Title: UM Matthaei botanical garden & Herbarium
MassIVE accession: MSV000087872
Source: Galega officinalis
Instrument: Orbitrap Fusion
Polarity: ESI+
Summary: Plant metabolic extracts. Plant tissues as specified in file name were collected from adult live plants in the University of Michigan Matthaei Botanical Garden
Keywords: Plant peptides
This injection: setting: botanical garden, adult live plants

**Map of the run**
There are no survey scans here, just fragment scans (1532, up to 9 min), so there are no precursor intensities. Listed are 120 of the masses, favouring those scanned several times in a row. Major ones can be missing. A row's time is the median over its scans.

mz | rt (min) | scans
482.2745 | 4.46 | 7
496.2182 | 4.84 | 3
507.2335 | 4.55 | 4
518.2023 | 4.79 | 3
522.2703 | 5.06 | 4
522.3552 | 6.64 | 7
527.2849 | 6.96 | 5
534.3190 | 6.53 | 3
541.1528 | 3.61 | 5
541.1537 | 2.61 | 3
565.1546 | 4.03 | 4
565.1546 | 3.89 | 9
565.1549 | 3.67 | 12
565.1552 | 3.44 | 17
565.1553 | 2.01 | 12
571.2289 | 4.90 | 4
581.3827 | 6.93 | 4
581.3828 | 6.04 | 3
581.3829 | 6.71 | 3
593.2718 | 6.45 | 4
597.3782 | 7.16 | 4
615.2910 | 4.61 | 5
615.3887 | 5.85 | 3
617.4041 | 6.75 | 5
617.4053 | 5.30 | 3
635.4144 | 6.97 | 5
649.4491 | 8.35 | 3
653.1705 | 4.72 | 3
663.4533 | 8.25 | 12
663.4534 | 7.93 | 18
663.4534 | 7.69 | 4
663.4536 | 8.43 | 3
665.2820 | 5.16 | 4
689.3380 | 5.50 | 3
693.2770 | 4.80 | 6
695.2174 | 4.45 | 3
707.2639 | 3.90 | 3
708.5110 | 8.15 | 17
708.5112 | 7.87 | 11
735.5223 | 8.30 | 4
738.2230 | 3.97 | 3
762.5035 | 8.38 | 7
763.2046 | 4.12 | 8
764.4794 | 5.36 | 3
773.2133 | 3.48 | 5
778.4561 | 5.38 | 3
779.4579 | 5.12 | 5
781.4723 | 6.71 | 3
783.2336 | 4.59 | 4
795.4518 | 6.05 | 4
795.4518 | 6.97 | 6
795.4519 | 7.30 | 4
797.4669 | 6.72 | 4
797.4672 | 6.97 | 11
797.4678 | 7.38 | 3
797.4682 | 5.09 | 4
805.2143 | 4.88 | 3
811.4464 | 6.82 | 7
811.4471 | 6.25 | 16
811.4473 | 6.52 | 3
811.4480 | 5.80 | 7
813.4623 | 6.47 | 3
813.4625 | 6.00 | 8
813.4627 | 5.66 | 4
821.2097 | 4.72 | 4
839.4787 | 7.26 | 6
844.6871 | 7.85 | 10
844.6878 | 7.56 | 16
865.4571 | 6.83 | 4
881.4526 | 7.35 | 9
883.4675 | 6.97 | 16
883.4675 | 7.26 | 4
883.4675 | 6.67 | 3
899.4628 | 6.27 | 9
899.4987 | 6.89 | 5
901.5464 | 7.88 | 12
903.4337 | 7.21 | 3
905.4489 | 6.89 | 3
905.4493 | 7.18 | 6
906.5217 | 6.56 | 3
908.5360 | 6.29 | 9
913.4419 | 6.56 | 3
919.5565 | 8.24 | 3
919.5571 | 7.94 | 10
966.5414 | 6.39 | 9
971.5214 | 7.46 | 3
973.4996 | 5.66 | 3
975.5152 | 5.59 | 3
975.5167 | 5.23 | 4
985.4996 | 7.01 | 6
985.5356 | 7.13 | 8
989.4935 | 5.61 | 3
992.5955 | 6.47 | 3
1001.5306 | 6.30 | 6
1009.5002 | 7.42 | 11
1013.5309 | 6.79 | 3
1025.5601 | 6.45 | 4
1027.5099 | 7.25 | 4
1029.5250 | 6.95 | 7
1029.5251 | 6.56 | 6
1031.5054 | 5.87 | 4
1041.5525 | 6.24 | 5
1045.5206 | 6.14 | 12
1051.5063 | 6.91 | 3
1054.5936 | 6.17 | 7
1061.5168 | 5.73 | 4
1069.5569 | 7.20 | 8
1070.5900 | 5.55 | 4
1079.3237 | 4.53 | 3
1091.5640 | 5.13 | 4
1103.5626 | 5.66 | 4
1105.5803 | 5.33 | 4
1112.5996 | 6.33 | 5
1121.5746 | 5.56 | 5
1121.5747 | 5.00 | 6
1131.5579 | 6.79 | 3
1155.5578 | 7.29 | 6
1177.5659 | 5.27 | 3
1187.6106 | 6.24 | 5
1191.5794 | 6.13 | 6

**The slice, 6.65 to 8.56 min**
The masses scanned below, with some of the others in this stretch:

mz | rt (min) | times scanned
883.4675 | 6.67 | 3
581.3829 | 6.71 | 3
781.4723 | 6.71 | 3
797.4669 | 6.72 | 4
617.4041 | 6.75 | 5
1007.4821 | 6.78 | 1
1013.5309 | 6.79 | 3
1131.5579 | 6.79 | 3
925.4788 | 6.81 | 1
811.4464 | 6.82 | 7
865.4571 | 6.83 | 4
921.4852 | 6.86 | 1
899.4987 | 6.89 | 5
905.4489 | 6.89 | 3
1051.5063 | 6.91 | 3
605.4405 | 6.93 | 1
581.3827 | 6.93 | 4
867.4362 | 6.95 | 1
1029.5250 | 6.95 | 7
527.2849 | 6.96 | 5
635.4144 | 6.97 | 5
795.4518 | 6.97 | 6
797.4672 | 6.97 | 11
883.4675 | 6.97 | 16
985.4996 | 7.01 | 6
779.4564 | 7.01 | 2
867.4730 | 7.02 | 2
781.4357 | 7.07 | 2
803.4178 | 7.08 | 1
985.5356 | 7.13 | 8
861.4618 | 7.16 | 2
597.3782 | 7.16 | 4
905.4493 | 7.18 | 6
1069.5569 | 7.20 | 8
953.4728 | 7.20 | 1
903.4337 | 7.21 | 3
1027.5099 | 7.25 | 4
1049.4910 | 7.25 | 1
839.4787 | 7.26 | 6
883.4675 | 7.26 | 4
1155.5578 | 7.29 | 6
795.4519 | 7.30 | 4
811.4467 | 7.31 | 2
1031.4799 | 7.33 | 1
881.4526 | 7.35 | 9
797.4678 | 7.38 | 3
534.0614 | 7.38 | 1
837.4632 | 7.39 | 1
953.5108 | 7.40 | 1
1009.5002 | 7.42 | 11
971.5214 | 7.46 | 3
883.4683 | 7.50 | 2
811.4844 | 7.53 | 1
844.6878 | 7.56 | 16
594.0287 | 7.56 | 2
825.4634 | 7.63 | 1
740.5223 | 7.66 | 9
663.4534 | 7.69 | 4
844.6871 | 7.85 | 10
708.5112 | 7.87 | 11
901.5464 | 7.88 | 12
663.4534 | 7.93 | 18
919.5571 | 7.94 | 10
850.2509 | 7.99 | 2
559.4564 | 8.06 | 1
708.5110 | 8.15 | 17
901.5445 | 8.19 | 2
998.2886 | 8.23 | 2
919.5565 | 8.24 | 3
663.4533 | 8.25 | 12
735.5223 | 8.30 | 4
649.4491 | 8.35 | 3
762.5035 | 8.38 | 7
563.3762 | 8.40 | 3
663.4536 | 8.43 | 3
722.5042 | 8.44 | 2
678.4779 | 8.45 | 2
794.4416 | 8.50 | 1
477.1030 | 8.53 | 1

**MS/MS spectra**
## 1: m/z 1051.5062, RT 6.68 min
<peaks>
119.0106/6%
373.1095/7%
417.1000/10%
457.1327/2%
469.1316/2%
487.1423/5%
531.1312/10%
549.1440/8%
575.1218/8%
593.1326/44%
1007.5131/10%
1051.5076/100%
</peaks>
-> Ion C51H80NaO21+, likely [M+Na]+ of C51H80O21; structure open. Likely class: Prenol lipids.
Candidates for C51H80O21 [M+Na]+, with the chance of each:
  COC1C(O)C(OC2C(OC3C(OC4CCC5(C)C(CCC6(C)C5CC=C5C7CC(C)(C)CC(O)C7(C)CCC56C)C4(C)CO)OC(C(=O)O)C(O)C3O)OC(C(=O)O)C(O)C2O)OC(CO)C1OC(C)=O, p=0.06
  3-(4'O-Malonyl)Rha(1-2)Gal(1-2)GluA-Soyasaponenol B( NMR), CC1OC(OC2C(OC3C(OC4CCC5(C)C(CCC6(C)C5CC=C5C7CC(C)(C)CC(O)C7(C)CCC56C)C4(C)CO)OC(C(=O)O)C(O)C3O)OC(CO)C(O)C2O)C(O)C(O)C1OC(=O)CC(=O)O, p=0.05
  other, p=0.89
Fragment ions:
  119.0106 C5H4NaO2+
  373.1095 C14H22NaO10+
  417.1000 C15H22NaO12+
  457.1327 C18H26NaO12+
  469.1316 C19H26NaO12+
  487.1423 C19H28NaO13+
  593.1326 C21H30NaO18+
  1051.5076 C51H80NaO21+ precursor

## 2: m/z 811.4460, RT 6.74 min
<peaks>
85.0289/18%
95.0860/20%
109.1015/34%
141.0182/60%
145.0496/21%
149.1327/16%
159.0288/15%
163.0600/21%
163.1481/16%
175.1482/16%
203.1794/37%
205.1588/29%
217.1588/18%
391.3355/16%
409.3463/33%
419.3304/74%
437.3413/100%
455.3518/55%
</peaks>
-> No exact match. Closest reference: (3beta,5xi,9xi)-3-{[2-O-(beta-D-Glucopyranosyl)-beta-D-glucopyranosyl]oxy}-23-hydroxyolean-12-en-28-oic acid, CC1(C)CCC2(C(=O)O)CCC3(C)C(=CCC4C5(C)CCC(OC6OC(CO)C(O)C(O)C6OC6OC(CO)C(O)C(O)C6O)C(C)(CO)C5CCC43C)C2C1 ([M+H]+ 797.4682), shifted by +13.9793 (+O -H2). Ion C42H67O15+, neutral C42H66O15. The formula is firmer than the structure.
Fragment ions:
  85.0289 C4H5O2+
  95.0860 C7H11+
  109.1015 C8H13+
  141.0182 C6H5O4+
  145.0496 C6H9O4+
  159.0288 C6H7O5+
  163.0600 C6H11O5+
  163.1481 C12H19+
  175.1482 C13H19+
  203.1794 C15H23+
  205.1588 C14H21O+
  217.1588 C15H21O+
  391.3355 C29H43+
  409.3463 C29H45O+
  437.3413 C30H45O2+
  455.3518 C30H47O3+

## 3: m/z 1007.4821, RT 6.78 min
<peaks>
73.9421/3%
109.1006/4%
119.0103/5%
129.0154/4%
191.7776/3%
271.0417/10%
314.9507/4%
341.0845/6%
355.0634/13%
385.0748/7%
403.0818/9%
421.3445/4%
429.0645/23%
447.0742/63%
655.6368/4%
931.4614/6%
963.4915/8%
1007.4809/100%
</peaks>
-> Ion formula probably C49H76NaO20+.
Candidates for C49H76O20 [M+Na]+, with the chance of each:
  CC(C)=CC1CC(C)(O)C2C3CCC4C5(C)CCC(OC6OCC(O)C(OC7OC(CO)C(O)C(O)C7O)C6OC6OC(COC(=O)CC(=O)O)C(O)C6O)C(C)(C)C5CCC4(C)C34COC2(C4)O1, p=0.10
  CC1(C)CCC2(C(=O)O)CCC3(C)C(=CCC4C5(C)CCC(OC6OCC(O)C(OC7OCC(O)C(O)C7OC7OC(COC(=O)CC(=O)O)C(O)C(O)C7O)C6O)C(C)(CO)C5CCC43C)C2C1 (in silico), p=0.04
  other, p=0.86
Fragment ions:
  109.1006 C8H13+
  119.0103 C5H4NaO2+
  129.0154 C3H6NaO4+
  271.0417 C9H12NaO8+
  341.0845 C13H18NaO9+
  355.0634 C13H16NaO10+
  385.0748 C14H18NaO11+
  403.0818 C23H15O7+
  421.3445 C28H46NaO+
  429.0645 C15H18NaO13+
  447.0742 C15H20NaO14+
  963.4915 C48H76NaO18+ (loss of CO2)
  1007.4809 C49H76NaO20+ precursor

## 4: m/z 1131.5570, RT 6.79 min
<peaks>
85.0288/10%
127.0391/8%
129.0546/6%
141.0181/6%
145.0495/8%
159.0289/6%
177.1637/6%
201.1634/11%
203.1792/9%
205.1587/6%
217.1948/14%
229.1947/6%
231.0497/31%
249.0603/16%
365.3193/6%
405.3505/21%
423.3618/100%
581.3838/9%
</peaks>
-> The ion is C55H87O24+. Likely class: Prenol lipids.
Fragment ions:
  85.0288 C4H5O2+
  127.0391 C6H7O3+
  129.0546 C6H9O3+
  141.0181 C6H5O4+
  145.0495 C6H9O4+
  159.0289 C6H7O5+
  177.1637 C13H21+
  201.1634 C15H21+
  203.1792 C15H23+
  205.1587 C14H21O+
  217.1948 C16H25+
  229.1947 C17H25+
  231.0497 C9H11O7+
  249.0603 C9H13O8+
  365.3193 C27H41+
  405.3505 C30H45+
  423.3618 C30H47O+

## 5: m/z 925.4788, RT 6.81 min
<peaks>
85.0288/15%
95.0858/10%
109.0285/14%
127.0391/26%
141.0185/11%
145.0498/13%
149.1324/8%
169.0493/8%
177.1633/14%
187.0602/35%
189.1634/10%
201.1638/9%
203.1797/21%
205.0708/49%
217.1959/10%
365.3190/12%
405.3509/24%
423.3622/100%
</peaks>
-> Ion formula probably C47H73O18+.
Fragment ions:
  85.0288 C4H5O2+
  95.0858 C7H11+
  109.0285 C6H5O2+
  127.0391 C6H7O3+
  141.0185 C6H5O4+
  145.0498 C6H9O4+
  169.0493 C8H9O4+
  177.1633 C13H21+
  187.0602 C8H11O5+
  189.1634 C14H21+
  201.1638 C15H21+
  203.1797 C15H23+
  205.0708 C8H13O6+
  217.1959 C16H25+
  405.3509 C30H45+
  423.3622 C30H47O+

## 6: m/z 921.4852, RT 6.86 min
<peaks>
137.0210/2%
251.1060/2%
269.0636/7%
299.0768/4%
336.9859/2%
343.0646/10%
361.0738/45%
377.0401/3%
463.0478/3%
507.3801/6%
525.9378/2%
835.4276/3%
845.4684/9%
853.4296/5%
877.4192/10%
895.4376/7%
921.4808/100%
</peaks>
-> Ion C46H74NaO17+, likely [M+Na]+ of C46H74O17; structure open.
Fragment ions:
  137.0210 C5H6NaO3+
  269.0636 C10H14NaO7+
  299.0768 C13H15O8+
  343.0646 C12H16NaO10+
  361.0738 C12H18NaO11+
  463.0478 C18H16NaO13+
  507.3801 C32H52NaO3+
  877.4192 C43H66NaO17+ (loss of C3H8)
  921.4808 C46H74NaO17+ precursor

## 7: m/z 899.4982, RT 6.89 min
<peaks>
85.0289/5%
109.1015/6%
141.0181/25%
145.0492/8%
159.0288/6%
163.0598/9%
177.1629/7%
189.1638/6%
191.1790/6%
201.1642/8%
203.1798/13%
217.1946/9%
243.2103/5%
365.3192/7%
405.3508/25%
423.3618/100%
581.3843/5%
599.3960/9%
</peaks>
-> Ion C46H75O17+, likely [M+H]+ of C46H74O17; structure open.
Fragment ions:
  85.0289 C4H5O2+
  109.1015 C8H13+
  141.0181 C6H5O4+
  145.0492 C6H9O4+
  159.0288 C6H7O5+
  163.0598 C6H11O5+
  189.1638 C14H21+
  191.1790 C14H23+
  201.1642 C15H21+
  203.1798 C15H23+
  217.1946 C16H25+
  243.2103 C18H27+
  405.3508 C30H45+
  423.3618 C30H47O+
  581.3843 C36H53O6+
  599.3960 C36H55O7+

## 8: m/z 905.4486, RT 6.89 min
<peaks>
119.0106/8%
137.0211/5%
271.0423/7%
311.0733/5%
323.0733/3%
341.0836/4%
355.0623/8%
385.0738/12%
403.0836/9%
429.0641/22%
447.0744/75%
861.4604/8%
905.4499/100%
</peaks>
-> Ion C45H70NaO17+, likely [M+Na]+ of C45H70O17; structure open.
Fragment ions:
  119.0106 C5H4NaO2+
  137.0211 C5H6NaO3+
  271.0423 C9H12NaO8+
  311.0733 C12H16NaO8+
  323.0733 C13H16NaO8+
  341.0836 C13H18NaO9+
  385.0738 C14H18NaO11+
  403.0836 C14H20NaO12+
  429.0641 C15H18NaO13+
  447.0744 C15H20NaO14+
  861.4604 C44H70NaO15+ (loss of CO2)
  905.4499 C45H70NaO17+ precursor

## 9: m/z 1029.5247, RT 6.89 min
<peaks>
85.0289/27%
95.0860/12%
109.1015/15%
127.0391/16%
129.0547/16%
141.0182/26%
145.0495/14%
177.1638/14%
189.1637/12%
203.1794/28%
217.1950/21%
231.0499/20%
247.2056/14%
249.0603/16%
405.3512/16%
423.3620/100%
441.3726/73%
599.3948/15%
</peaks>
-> This mass peaks at the same time as that of scan 1, and the two masses fit one molecule, C51H80O21, as [M+Na]+ there and [M+H]+ here. Likely Pisumsaponin I, CC1OC(OC2C(OC3C(OC4CCC5(C)C(CCC6(C)C5CC=C5C7CC(C)(C)CC(OC(=O)CC(=O)O)C7(C)CCC56C)C4(C)CO)OC(C(=O)O)C(O)C3O)OC(CO)C(O)C2O)C(O)C(O)C1O or a close isomer (C51H80O21, [M+H]+). Likely class: Prenol lipids.
Candidates for C51H80O21 [M+H]+, with the chance of each:
  Pisumsaponin I, CC1OC(OC2C(OC3C(OC4CCC5(C)C(CCC6(C)C5CC=C5C7CC(C)(C)CC(OC(=O)CC(=O)O)C7(C)CCC56C)C4(C)CO)OC(C(=O)O)C(O)C3O)OC(CO)C(O)C2O)C(O)C(O)C1O, p=0.08
  3-(4'O-Malonyl)Rha(1-2)Gal(1-2)GluA-Soyasaponenol B( NMR), CC1OC(OC2C(OC3C(OC4CCC5(C)C(CCC6(C)C5CC=C5C7CC(C)(C)CC(O)C7(C)CCC56C)C4(C)CO)OC(C(=O)O)C(O)C3O)OC(CO)C(O)C2O)C(O)C(O)C1OC(=O)CC(=O)O, p=0.06
  other, p=0.86
Fragment ions:
  85.0289 C4H5O2+
  95.0860 C7H11+
  109.1015 C8H13+
  127.0391 C6H7O3+
  129.0547 C6H9O3+
  141.0182 C6H5O4+
  145.0495 C6H9O4+
  177.1638 C13H21+
  189.1637 C14H21+
  203.1794 C15H23+
  217.1950 C16H25+
  231.0499 C9H11O7+
  247.2056 C17H27O+
  249.0603 C9H13O8+
  405.3512 C30H45+
  423.3620 C30H47O+
  441.3726 C30H49O2+
  599.3948 C36H55O7+

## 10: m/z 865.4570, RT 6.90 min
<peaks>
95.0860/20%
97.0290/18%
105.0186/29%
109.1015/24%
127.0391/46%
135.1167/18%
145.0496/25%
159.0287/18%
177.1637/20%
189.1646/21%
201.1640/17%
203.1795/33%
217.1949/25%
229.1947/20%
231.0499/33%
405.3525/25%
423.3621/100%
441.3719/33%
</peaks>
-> Ion formula probably C45H69O16+.
Fragment ions:
  95.0860 C7H11+
  97.0290 C5H5O2+
  105.0186 C3H5O4+
  109.1015 C8H13+
  127.0391 C6H7O3+
  135.1167 C10H15+
  145.0496 C6H9O4+
  159.0287 C6H7O5+
  177.1637 C13H21+
  189.1646 C14H21+
  201.1640 C15H21+
  203.1795 C15H23+
  217.1949 C16H25+
  229.1947 C17H25+
  231.0499 C9H11O7+
  405.3525 C30H45+
  423.3621 C30H47O+
  441.3719 C30H49O2+

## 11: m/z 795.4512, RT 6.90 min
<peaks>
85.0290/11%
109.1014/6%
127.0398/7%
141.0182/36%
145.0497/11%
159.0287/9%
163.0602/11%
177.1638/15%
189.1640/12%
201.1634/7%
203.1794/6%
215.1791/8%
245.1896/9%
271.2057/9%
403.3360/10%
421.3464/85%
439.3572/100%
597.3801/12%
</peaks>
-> Ion C42H67O14+, likely [M+H]+ of C42H66O14; structure open.
Candidates for C42H66O14 [M+H]+, with the chance of each:
  CC1(C)CC(=O)C2(C)CCC3(C)C(=CCC4C5(C)CCC(OC6OC(C(=O)O)C(O)C(O)C6OC6OC(CO)C(O)C(O)C6O)C(C)(CO)C5CCC43C)C2C1, p=0.11
  other, p=0.89
Fragment ions:
  85.0290 C4H5O2+
  109.1014 C8H13+
  127.0398 C6H7O3+
  141.0182 C6H5O4+
  145.0497 C6H9O4+
  159.0287 C6H7O5+
  163.0602 C6H11O5+
  177.1638 C13H21+
  189.1640 C14H21+
  201.1634 C15H21+
  203.1794 C15H23+
  215.1791 C16H23+
  245.1896 C17H25O+
  271.2057 C19H27O+
  403.3360 C30H43+
  421.3464 C30H45O+
  439.3572 C30H47O2+
  597.3801 C36H53O7+

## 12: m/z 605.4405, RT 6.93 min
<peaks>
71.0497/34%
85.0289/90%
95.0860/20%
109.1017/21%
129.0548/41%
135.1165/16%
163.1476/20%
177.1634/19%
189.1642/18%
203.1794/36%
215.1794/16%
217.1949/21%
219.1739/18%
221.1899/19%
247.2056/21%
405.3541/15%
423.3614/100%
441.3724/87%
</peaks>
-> Ion C36H61O7+, likely [M+H]+ of C36H60O7; structure open.
Fragment ions:
  71.0497 C4H7O+
  85.0289 C4H5O2+
  95.0860 C7H11+
  109.1017 C8H13+
  129.0548 C6H9O3+
  135.1165 C10H15+
  163.1476 C12H19+
  177.1634 C13H21+
  189.1642 C14H21+
  203.1794 C15H23+
  215.1794 C16H23+
  217.1949 C16H25+
  219.1739 C15H23O+
  221.1899 C15H25O+
  247.2056 C17H27O+
  423.3614 C30H47O+
  441.3724 C30H49O2+

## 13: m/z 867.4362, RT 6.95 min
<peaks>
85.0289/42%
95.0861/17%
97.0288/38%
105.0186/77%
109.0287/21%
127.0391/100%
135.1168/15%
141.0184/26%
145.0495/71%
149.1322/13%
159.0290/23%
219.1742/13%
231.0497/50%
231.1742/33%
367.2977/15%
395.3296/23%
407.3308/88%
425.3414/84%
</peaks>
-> Ion C44H67O17+, likely [M+H]+ of C44H66O17; structure open.
Fragment ions:
  85.0289 C4H5O2+
  95.0861 C7H11+
  97.0288 C5H5O2+
  105.0186 C3H5O4+
  109.0287 C6H5O2+
  127.0391 C6H7O3+
  135.1168 C10H15+
  141.0184 C6H5O4+
  145.0495 C6H9O4+
  159.0290 C6H7O5+
  219.1742 C15H23O+
  231.0497 C9H11O7+
  231.1742 C16H23O+
  407.3308 C29H43O+
  425.3414 C29H45O2+

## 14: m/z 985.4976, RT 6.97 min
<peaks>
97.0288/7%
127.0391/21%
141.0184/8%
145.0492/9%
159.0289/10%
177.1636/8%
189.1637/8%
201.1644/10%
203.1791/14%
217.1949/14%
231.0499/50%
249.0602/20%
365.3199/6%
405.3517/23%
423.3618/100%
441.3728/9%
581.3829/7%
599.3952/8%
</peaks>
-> Ion C49H77O20+, likely [M+H]+ of C49H76O20; structure open.
Fragment ions:
  97.0288 C5H5O2+
  127.0391 C6H7O3+
  141.0184 C6H5O4+
  145.0492 C6H9O4+
  159.0289 C6H7O5+
  177.1636 C13H21+
  189.1637 C14H21+
  201.1644 C15H21+
  203.1791 C15H23+
  217.1949 C16H25+
  231.0499 C9H11O7+
  249.0602 C9H13O8+
  365.3199 C27H41+
  405.3517 C30H45+
  423.3618 C30H47O+
  441.3728 C30H49O2+
  581.3829 C36H53O6+
  599.3952 C36H55O7+

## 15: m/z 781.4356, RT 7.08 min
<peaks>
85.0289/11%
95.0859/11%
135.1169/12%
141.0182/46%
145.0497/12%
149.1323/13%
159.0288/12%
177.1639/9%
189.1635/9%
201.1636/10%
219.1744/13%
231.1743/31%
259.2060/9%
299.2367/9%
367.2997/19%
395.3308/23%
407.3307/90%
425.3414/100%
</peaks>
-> Ion C41H65O14+, likely [M+H]+ of C41H64O14; structure open.
Fragment ions:
  85.0289 C4H5O2+
  95.0859 C7H11+
  135.1169 C10H15+
  141.0182 C6H5O4+
  145.0497 C6H9O4+
  159.0288 C6H7O5+
  177.1639 C13H21+
  189.1635 C14H21+
  201.1636 C15H21+
  219.1744 C15H23O+
  231.1743 C16H23O+
  259.2060 C18H27O+
  299.2367 C21H31O+
  367.2997 C26H39O+
  395.3308 C28H43O+
  407.3307 C29H43O+
  425.3414 C29H45O2+

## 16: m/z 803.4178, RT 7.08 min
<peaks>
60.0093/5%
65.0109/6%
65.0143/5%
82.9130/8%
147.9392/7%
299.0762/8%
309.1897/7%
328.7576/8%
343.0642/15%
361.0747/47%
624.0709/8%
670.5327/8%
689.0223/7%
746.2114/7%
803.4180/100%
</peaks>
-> Elutes with scan 15, and together they fit one molecule, C41H64O14, as [M+H]+ there and [M+Na]+ here. So this ion is probably C41H64NaO14+.

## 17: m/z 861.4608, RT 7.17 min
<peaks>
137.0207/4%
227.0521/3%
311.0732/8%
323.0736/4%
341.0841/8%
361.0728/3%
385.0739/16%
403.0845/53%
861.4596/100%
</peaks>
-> Ion formula probably C44H70NaO15+.
Fragment ions:
  137.0207 C5H6NaO3+
  227.0521 C8H12NaO6+
  311.0732 C12H16NaO8+
  323.0736 C13H16NaO8+
  341.0841 C13H18NaO9+
  385.0739 C14H18NaO11+
  403.0845 C14H20NaO12+
  861.4596 C44H70NaO15+ precursor

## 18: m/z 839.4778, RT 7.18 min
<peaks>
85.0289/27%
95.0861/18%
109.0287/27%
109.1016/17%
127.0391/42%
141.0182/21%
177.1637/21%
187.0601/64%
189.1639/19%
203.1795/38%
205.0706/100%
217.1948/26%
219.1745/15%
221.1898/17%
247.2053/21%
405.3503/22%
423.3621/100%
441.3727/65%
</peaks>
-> Ion C44H71O15+, likely [M+H]+ of C44H70O15; structure open.
Fragment ions:
  85.0289 C4H5O2+
  95.0861 C7H11+
  109.0287 C6H5O2+
  109.1016 C8H13+
  127.0391 C6H7O3+
  141.0182 C6H5O4+
  177.1637 C13H21+
  187.0601 C8H11O5+
  189.1639 C14H21+
  203.1795 C15H23+
  205.0706 C8H13O6+
  217.1948 C16H25+
  219.1745 C15H23O+
  221.1898 C15H25O+
  247.2053 C17H27O+
  423.3621 C30H47O+
  441.3727 C30H49O2+

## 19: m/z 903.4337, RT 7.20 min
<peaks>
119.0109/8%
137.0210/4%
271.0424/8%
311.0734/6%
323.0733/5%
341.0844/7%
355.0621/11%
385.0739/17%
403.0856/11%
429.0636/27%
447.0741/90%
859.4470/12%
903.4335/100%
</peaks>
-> Ion C45H68NaO17+, likely [M+Na]+ of C45H68O17; structure open. Likely class: Prenol lipids.
Fragment ions:
  119.0109 C5H4NaO2+
  137.0210 C5H6NaO3+
  271.0424 C9H12NaO8+
  311.0734 C12H16NaO8+
  323.0733 C13H16NaO8+
  341.0844 C13H18NaO9+
  385.0739 C14H18NaO11+
  403.0856 C14H20NaO12+
  429.0636 C15H18NaO13+
  447.0741 C15H20NaO14+
  859.4470 C44H68NaO15+ (loss of CO2)
  903.4335 C45H68NaO17+ precursor

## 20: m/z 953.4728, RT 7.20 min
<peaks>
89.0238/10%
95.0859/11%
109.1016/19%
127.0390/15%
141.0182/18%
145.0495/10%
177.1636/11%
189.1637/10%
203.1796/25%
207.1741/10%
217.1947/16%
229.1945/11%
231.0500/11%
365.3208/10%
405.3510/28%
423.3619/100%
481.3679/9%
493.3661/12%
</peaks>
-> Ion formula probably C48H73O19+.
Fragment ions:
  89.0238 C3H5O3+
  95.0859 C7H11+
  109.1016 C8H13+
  127.0390 C6H7O3+
  141.0182 C6H5O4+
  145.0495 C6H9O4+
  177.1636 C13H21+
  189.1637 C14H21+
  203.1796 C15H23+
  207.1741 C14H23O+
  217.1947 C16H25+
  229.1945 C17H25+
  231.0500 C9H11O7+
  365.3208 C27H41+
  405.3510 C30H45+
  423.3619 C30H47O+
  481.3679 C32H49O3+

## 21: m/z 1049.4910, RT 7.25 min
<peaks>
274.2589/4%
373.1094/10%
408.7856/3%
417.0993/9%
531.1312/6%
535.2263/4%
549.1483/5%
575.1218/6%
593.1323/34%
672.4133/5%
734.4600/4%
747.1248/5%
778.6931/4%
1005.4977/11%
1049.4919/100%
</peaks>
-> Ion formula probably C51H78NaO21+.

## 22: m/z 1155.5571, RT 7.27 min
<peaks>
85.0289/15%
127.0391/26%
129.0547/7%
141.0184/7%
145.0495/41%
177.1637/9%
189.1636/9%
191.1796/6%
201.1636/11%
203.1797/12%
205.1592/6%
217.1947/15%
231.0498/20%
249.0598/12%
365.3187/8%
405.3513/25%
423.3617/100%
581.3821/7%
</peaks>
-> Ion formula probably C55H88NaO24+. Another ion of the same compound would help confirm this.
Fragment ions:
  85.0289 C4H5O2+
  127.0391 C6H7O3+
  129.0547 C6H9O3+
  141.0184 C6H5O4+
  145.0495 C6H9O4+
  177.1637 C13H21+
  189.1636 C14H21+
  191.1796 C14H23+
  201.1636 C15H21+
  203.1797 C15H23+
  205.1592 C14H21O+
  217.1947 C16H25+
  231.0498 C9H11O7+
  249.0598 C9H13O8+

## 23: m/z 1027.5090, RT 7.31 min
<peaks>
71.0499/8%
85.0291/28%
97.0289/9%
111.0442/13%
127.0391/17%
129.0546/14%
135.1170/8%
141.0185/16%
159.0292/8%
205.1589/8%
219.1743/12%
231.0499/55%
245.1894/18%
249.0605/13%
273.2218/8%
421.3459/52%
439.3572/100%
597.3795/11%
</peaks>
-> Ion C51H79O21+, likely [M+H]+ of C51H78O21; structure open.
Fragment ions:
  71.0499 C4H7O+
  85.0291 C4H5O2+
  97.0289 C5H5O2+
  111.0442 C6H7O2+
  127.0391 C6H7O3+
  129.0546 C6H9O3+
  135.1170 C10H15+
  141.0185 C6H5O4+
  159.0292 C6H7O5+
  205.1589 C14H21O+
  219.1743 C15H23O+
  231.0499 C9H11O7+
  245.1894 C17H25O+
  249.0605 C9H13O8+
  273.2218 C19H29O+
  421.3459 C30H45O+
  439.3572 C30H47O2+
  597.3795 C36H53O7+

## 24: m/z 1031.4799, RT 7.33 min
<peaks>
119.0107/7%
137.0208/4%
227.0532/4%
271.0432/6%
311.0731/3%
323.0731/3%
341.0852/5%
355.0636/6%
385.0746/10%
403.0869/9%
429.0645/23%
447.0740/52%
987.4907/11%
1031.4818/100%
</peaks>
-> Ion formula probably C51H76NaO20+. Another ion of the same compound would help confirm this.
Fragment ions:
  119.0107 C5H4NaO2+
  137.0208 C5H6NaO3+
  227.0532 C8H12NaO6+
  271.0432 C9H12NaO8+
  311.0731 C12H16NaO8+
  323.0731 C13H16NaO8+
  341.0852 C13H18NaO9+
  355.0636 C13H16NaO10+
  385.0746 C14H18NaO11+
  429.0645 C15H18NaO13+
  447.0740 C15H20NaO14+
  987.4907 C50H76NaO18+ (loss of CO2)
  1031.4818 C51H76NaO20+ precursor

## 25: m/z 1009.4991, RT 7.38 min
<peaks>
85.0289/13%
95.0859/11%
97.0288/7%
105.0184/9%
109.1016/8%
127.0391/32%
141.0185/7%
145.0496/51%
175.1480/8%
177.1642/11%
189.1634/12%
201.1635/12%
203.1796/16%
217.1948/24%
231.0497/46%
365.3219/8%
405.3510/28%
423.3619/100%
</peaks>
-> Ion formula probably C51H77O20+. Another ion of the same compound would help confirm this.
Fragment ions:
  85.0289 C4H5O2+
  95.0859 C7H11+
  97.0288 C5H5O2+
  105.0184 C3H5O4+
  109.1016 C8H13+
  127.0391 C6H7O3+
  141.0185 C6H5O4+
  145.0496 C6H9O4+
  175.1480 C13H19+
  177.1642 C13H21+
  189.1634 C14H21+
  201.1635 C15H21+
  203.1796 C15H23+
  217.1948 C16H25+
  231.0497 C9H11O7+
  365.3219 C27H41+
  405.3510 C30H45+
  423.3619 C30H47O+

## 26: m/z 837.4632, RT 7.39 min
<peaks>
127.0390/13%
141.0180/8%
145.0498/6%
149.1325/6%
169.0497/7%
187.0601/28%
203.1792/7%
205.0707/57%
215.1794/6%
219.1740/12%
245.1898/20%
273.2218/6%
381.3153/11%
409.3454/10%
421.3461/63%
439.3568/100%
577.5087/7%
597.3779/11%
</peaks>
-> Ion C44H69O15+, likely [M+H]+ of C44H68O15; structure open.
Fragment ions:
  127.0390 C6H7O3+
  141.0180 C6H5O4+
  145.0498 C6H9O4+
  169.0497 C8H9O4+
  187.0601 C8H11O5+
  203.1792 C15H23+
  205.0707 C8H13O6+
  215.1794 C16H23+
  219.1740 C15H23O+
  245.1898 C17H25O+
  273.2218 C19H29O+
  381.3153 C27H41O+
  409.3454 C29H45O+
  421.3461 C30H45O+
  439.3568 C30H47O2+
  597.3779 C36H53O7+

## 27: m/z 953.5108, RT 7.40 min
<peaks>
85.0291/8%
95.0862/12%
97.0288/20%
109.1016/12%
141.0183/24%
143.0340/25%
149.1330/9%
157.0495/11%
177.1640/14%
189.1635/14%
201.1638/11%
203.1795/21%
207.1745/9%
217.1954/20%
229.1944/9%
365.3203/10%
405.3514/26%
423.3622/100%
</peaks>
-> The ion is C49H77O18+.
Fragment ions:
  85.0291 C4H5O2+
  95.0862 C7H11+
  97.0288 C5H5O2+
  109.1016 C8H13+
  141.0183 C6H5O4+
  143.0340 C6H7O4+
  157.0495 C7H9O4+
  177.1640 C13H21+
  189.1635 C14H21+
  201.1638 C15H21+
  203.1795 C15H23+
  207.1745 C14H23O+
  217.1954 C16H25+
  229.1944 C17H25+
  365.3203 C27H41+
  405.3514 C30H45+
  423.3622 C30H47O+

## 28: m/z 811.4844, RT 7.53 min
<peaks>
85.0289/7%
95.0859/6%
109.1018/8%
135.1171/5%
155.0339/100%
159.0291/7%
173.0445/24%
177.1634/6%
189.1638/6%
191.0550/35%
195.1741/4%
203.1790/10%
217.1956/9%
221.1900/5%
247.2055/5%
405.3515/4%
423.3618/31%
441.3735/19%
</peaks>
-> Ion C43H71O14+, likely [M+H]+ of C43H70O14; structure open.
Candidates for C43H70O14 [M+H]+, with the chance of each:
  COC(=O)C1OC(OC2CCC3(C)C(CCC4(C)C3CC=C3C5CC(C)(C)CC(O)C5(C)CCC34C)C2(C)CO)C(OC2OC(CO)C(O)C(O)C2O)C(O)C1O, p=0.14
  other, p=0.86
Fragment ions:
  85.0289 C4H5O2+
  95.0859 C7H11+
  109.1018 C8H13+
  135.1171 C10H15+
  155.0339 C7H7O4+
  159.0291 C6H7O5+
  173.0445 C7H9O5+
  177.1634 C13H21+
  189.1638 C14H21+
  191.0550 C7H11O6+
  195.1741 C13H23O+
  203.1790 C15H23+
  217.1956 C16H25+
  221.1900 C15H25O+
  247.2055 C17H27O+
  405.3515 C30H45+
  423.3618 C30H47O+
  441.3735 C30H49O2+

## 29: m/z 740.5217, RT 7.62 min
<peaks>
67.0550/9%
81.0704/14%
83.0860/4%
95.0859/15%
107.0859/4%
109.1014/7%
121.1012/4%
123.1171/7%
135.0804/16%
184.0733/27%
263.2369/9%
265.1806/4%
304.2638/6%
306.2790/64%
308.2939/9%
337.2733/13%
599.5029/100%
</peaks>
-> The ion is C41H75NO8P+. Likely class: Glycerophospholipids.
Fragment ions:
  67.0550 C5H7+
  81.0704 C6H9+
  83.0860 C6H11+
  95.0859 C7H11+
  107.0859 C8H11+
  109.1014 C8H13+
  121.1012 C9H13+
  123.1171 C9H15+
  135.0804 C9H11O+
  184.0733 C5H15NO4P+
  263.2369 C18H31O+
  265.1806 C16H25O3+
  304.2638 C20H34NO+
  306.2790 C20H36NO+
  337.2733 C21H37O3+
  599.5029 C39H67O4+

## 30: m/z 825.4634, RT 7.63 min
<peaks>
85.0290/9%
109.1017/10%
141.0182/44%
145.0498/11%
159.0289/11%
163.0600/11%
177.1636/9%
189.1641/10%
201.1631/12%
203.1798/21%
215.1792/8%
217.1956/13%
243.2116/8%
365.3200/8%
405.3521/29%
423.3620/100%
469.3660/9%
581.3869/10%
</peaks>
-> The ion is C43H69O15+.
Fragment ions:
  85.0290 C4H5O2+
  109.1017 C8H13+
  141.0182 C6H5O4+
  145.0498 C6H9O4+
  159.0289 C6H7O5+
  163.0600 C6H11O5+
  177.1636 C13H21+
  189.1641 C14H21+
  201.1631 C15H21+
  203.1798 C15H23+
  215.1792 C16H23+
  217.1956 C16H25+
  243.2116 C18H27+
  365.3200 C27H41+
  405.3521 C30H45+
  423.3620 C30H47O+
  581.3869 C36H53O6+

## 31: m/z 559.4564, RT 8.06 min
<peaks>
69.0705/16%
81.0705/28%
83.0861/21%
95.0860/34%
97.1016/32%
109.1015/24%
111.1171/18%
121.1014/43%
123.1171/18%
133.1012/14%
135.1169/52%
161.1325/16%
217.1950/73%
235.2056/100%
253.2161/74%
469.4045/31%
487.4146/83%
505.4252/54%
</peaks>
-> Ion C32H63O7+, likely [M+H]+ of C32H62O7; structure open.
Candidates for C32H62O7 [M+H]+, with the chance of each:
  O=C(O)CCCCCCCCC(O)CCCCCCOC(=O)CCCCCCCCC(O)CCCCCCO, p=0.17
  O=C(O)CCCCCCCCC(CCCCCCO)OC(=O)CCCCCCCCC(O)CCCCCCO, p=0.06
  other, p=0.77
Fragment ions:
  69.0705 C5H9+
  81.0705 C6H9+
  83.0861 C6H11+
  95.0860 C7H11+
  97.1016 C7H13+
  109.1015 C8H13+
  111.1171 C8H15+
  121.1014 C9H13+
  123.1171 C9H15+
  133.1012 C10H13+
  135.1169 C10H15+
  161.1325 C12H17+
  217.1950 C16H25+
  235.2056 C16H27O+
  253.2161 C16H29O2+
  469.4045 C32H53O2+
  487.4146 C32H55O3+
  505.4252 C32H57O4+ (loss of 3 H2O)

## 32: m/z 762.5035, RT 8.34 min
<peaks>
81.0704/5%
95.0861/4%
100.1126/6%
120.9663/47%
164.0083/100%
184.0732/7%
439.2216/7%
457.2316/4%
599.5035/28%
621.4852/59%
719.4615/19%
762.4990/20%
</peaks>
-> The ion is C41H74NNaO8P+. Likely class: Glycerophospholipids.
Fragment ions:
  81.0704 C6H9+
  95.0861 C7H11+
  100.1126 C6H14N+
  164.0083 C2H8NNaO4P+
  439.2216 C21H37NaO6P+
  457.2316 C21H39NaO7P+
  621.4852 C39H66NaO4+
  719.4615 C39H69NaO8P+ (loss of C2H5N)
  762.4990 C41H74NNaO8P+ precursor

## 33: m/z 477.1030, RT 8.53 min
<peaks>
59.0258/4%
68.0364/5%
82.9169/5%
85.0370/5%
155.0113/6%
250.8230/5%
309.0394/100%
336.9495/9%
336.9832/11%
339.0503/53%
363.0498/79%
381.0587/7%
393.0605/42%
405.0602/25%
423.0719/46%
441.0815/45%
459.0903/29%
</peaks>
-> Ion C22H21O12+, likely [M+H]+ of C22H20O12; structure open. Likely class: Anthracenes.
Fragment ions:
  309.0394 C17H9O6+
  339.0503 C18H11O7+
  363.0498 C20H11O7+
  393.0605 C21H13O8+
  405.0602 C22H13O8+
  423.0719 C22H15O9+ (loss of 3 H2O)
  441.0815 C22H17O10+ (loss of 2 H2O)

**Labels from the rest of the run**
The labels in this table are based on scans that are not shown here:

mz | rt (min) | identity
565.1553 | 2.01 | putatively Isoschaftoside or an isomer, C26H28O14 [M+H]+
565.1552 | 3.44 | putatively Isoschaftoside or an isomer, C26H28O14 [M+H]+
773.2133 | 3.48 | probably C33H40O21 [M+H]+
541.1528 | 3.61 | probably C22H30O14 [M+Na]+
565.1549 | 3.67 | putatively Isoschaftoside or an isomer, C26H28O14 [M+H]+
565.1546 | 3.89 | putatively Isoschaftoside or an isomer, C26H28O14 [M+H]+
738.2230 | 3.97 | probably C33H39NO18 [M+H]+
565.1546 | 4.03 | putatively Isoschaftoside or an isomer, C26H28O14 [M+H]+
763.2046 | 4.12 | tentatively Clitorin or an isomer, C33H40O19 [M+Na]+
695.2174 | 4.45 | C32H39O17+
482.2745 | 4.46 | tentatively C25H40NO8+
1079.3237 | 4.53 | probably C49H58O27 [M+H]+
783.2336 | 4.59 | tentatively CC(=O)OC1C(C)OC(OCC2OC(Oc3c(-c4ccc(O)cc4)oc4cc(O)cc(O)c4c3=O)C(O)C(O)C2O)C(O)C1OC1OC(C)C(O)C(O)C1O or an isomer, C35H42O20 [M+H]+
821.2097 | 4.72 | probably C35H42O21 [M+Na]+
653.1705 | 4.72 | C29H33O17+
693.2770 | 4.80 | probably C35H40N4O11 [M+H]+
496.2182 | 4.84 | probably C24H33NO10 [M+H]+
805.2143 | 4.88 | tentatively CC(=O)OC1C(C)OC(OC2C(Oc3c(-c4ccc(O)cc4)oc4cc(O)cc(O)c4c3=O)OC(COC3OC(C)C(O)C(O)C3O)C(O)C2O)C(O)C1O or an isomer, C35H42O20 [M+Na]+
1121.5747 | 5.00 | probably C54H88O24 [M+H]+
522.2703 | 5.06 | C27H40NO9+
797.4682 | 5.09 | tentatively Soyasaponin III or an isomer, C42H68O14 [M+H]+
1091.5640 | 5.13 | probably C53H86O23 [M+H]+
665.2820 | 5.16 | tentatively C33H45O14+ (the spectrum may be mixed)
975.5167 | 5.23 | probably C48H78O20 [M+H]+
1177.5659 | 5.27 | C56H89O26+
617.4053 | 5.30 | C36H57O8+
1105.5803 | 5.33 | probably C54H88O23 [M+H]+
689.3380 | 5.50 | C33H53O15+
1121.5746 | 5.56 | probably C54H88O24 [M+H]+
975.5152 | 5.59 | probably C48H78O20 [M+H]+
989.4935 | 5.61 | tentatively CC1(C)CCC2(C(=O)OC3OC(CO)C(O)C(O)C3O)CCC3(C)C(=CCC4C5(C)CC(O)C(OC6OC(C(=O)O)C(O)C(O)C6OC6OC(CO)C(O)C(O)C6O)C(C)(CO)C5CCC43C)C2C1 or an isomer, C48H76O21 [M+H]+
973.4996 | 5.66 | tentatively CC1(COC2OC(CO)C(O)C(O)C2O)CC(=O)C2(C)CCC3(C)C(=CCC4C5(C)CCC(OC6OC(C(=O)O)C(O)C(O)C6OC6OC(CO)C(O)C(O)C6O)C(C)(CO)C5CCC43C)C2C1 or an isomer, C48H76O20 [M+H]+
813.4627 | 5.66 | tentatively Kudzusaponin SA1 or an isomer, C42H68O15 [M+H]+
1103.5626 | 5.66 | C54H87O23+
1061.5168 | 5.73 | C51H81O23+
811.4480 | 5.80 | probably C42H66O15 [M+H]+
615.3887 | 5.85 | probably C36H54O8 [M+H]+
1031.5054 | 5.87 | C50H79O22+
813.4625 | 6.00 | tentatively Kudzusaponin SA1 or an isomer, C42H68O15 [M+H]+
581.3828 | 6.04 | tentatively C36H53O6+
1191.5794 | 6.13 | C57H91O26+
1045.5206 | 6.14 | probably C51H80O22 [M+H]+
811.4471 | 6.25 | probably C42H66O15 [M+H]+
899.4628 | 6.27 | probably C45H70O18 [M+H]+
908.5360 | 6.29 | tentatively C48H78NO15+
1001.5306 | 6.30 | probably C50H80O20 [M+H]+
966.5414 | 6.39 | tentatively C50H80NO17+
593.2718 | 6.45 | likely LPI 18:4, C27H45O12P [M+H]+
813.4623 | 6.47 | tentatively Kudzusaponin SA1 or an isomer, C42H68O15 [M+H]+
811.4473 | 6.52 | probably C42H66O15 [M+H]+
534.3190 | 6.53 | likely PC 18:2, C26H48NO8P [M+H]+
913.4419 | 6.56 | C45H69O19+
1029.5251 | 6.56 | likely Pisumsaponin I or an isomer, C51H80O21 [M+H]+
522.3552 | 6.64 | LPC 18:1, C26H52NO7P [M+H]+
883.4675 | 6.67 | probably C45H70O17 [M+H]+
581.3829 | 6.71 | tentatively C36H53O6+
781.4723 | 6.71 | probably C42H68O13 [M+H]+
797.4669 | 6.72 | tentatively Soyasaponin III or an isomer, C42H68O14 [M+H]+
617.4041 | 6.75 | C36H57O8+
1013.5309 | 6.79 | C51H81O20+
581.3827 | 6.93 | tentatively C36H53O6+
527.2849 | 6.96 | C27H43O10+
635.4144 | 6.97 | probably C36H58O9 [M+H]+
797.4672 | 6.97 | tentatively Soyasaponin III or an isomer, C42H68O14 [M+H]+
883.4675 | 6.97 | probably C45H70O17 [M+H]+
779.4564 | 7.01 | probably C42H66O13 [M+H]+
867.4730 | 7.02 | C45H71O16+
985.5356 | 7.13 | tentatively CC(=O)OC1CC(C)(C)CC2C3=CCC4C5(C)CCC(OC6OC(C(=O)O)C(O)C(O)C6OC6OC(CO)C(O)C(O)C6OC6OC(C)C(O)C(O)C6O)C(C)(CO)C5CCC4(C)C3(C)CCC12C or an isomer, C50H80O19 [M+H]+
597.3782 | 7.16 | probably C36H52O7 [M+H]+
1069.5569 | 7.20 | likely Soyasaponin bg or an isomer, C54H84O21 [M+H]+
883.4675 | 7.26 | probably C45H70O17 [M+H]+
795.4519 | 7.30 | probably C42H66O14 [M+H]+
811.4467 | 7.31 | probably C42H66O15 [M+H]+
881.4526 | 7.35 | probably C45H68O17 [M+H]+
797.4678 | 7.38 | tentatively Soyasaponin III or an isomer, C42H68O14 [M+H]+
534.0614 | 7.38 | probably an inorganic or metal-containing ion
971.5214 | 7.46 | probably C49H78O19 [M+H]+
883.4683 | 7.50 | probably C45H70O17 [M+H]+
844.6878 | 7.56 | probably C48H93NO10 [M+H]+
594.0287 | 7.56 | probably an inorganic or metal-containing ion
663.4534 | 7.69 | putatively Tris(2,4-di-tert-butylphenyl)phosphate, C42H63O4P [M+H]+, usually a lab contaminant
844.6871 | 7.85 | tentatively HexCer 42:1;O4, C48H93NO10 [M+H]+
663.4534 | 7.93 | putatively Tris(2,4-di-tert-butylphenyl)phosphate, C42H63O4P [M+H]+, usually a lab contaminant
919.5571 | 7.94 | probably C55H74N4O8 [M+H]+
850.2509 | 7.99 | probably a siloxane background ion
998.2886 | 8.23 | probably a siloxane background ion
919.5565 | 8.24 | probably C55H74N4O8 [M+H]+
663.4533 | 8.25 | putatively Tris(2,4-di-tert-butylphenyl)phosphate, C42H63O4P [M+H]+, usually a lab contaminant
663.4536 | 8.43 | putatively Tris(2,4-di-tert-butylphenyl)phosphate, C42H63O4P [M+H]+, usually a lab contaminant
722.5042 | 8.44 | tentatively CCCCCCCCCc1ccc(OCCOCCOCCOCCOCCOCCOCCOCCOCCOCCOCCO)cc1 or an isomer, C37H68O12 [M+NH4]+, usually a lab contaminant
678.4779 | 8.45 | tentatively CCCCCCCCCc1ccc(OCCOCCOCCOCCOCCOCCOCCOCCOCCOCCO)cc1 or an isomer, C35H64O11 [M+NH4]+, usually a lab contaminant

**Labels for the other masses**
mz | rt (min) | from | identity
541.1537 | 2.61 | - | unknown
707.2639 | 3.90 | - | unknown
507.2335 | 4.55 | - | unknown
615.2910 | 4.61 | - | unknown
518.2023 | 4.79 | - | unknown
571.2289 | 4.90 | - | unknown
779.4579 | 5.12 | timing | probably [M+H-H2O]+ of the molecule that gives 797.4682 (tentatively Soyasaponin III or an isomer)
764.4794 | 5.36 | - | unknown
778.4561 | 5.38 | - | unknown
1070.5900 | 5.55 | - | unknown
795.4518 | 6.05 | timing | probably [M+H-H2O]+ of the molecule that gives 813.4625 (tentatively Kudzusaponin SA1 or an isomer)
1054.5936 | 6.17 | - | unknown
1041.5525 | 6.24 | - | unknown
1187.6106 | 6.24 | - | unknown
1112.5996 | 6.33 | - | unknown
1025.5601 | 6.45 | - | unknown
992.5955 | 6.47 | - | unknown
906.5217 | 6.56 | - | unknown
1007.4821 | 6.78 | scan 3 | tentatively C49H76NaO20+
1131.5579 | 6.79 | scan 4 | C55H87O24+
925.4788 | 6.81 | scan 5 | tentatively C47H73O18+
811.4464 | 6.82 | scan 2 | probably C42H66O15 [M+H]+
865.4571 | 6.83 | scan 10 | tentatively C45H69O16+
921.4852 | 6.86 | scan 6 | probably C46H74O17 [M+Na]+
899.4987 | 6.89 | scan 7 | probably C46H74O17 [M+H]+
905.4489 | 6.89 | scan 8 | probably C45H70O17 [M+Na]+
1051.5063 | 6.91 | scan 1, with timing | probably [M+Na]+ of the molecule that gives 1029.5250 (likely Pisumsaponin I or an isomer)
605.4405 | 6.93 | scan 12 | probably C36H60O7 [M+H]+
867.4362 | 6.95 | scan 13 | probably C44H66O17 [M+H]+
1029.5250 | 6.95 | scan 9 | likely Pisumsaponin I or an isomer, C51H80O21 [M+H]+
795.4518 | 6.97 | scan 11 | probably C42H66O14 [M+H]+
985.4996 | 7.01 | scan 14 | probably C49H76O20 [M+H]+
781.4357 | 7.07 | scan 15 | probably C41H64O14 [M+H]+
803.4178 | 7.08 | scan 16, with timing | probably [M+Na]+ of the molecule that gives 781.4357 (C41H64O14)
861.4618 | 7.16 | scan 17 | tentatively C44H70NaO15+
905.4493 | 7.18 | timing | probably [M+Na]+ of the molecule that gives 883.4675 (C45H70O17)
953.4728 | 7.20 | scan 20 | tentatively C48H73O19+
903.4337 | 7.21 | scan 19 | probably C45H68O17 [M+Na]+
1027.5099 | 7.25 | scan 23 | probably C51H78O21 [M+H]+
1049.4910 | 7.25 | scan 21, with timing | probably [M+Na]+ of the molecule that gives 1027.5099 (C51H78O21)
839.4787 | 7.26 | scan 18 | probably C44H70O15 [M+H]+
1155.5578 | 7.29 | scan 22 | tentatively C55H88NaO24+
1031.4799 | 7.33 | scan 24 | tentatively C51H76NaO20+
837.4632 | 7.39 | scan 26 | probably C44H68O15 [M+H]+
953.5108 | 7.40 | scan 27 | C49H77O18+
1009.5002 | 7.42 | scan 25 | tentatively C51H77O20+
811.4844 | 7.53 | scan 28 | probably C43H70O14 [M+H]+
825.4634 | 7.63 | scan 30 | C43H69O15+
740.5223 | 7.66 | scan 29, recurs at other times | C41H75NO8P+ (perhaps background, or a peak's tail)
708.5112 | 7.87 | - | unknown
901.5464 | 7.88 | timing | probably [M+H-H2O]+ of the molecule that gives 919.5571 (C55H74N4O8)
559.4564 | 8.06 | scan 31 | probably C32H62O7 [M+H]+
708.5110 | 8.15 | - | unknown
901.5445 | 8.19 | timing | probably [M+H-H2O]+ of the molecule that gives 919.5565 (C55H74N4O8)
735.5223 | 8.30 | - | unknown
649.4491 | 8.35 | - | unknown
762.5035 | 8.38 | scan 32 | C41H74NNaO8P+
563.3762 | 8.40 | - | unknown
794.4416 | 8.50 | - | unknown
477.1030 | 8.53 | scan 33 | probably C22H20O12 [M+H]+

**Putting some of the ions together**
- At 5.09 min, 2 masses probably come from one molecule, tentatively Soyasaponin III or an isomer (C42H68O14): 797.4682 [M+H]+ and 779.4579 [M+H-H2O]+.
- At 6.00 min, 2 masses probably come from one molecule, tentatively Kudzusaponin SA1 or an isomer (C42H68O15): 813.4625 [M+H]+ and 795.4518 [M+H-H2O]+.
- At 6.95 min, 2 masses probably come from one molecule, likely Pisumsaponin I or an isomer (C51H80O21): 1029.5250 [M+H]+ and 1051.5063 [M+Na]+.
- At 7.07 min, 2 masses probably come from one molecule, C41H64O14: 781.4357 [M+H]+ and 803.4178 [M+Na]+.
- At 7.25 min, 2 masses probably come from one molecule, C51H78O21: 1027.5099 [M+H]+ and 1049.4910 [M+Na]+.
- At 7.26 min, 2 masses probably come from one molecule, C45H70O17: 883.4675 [M+H]+ and 905.4493 [M+Na]+.
- At 7.94 min, 2 masses probably come from one molecule, C55H74N4O8: 919.5571 [M+H]+ and 901.5464 [M+H-H2O]+.
- At 8.24 min, 2 masses probably come from one molecule, C55H74N4O8: 919.5565 [M+H]+ and 901.5445 [M+H-H2O]+.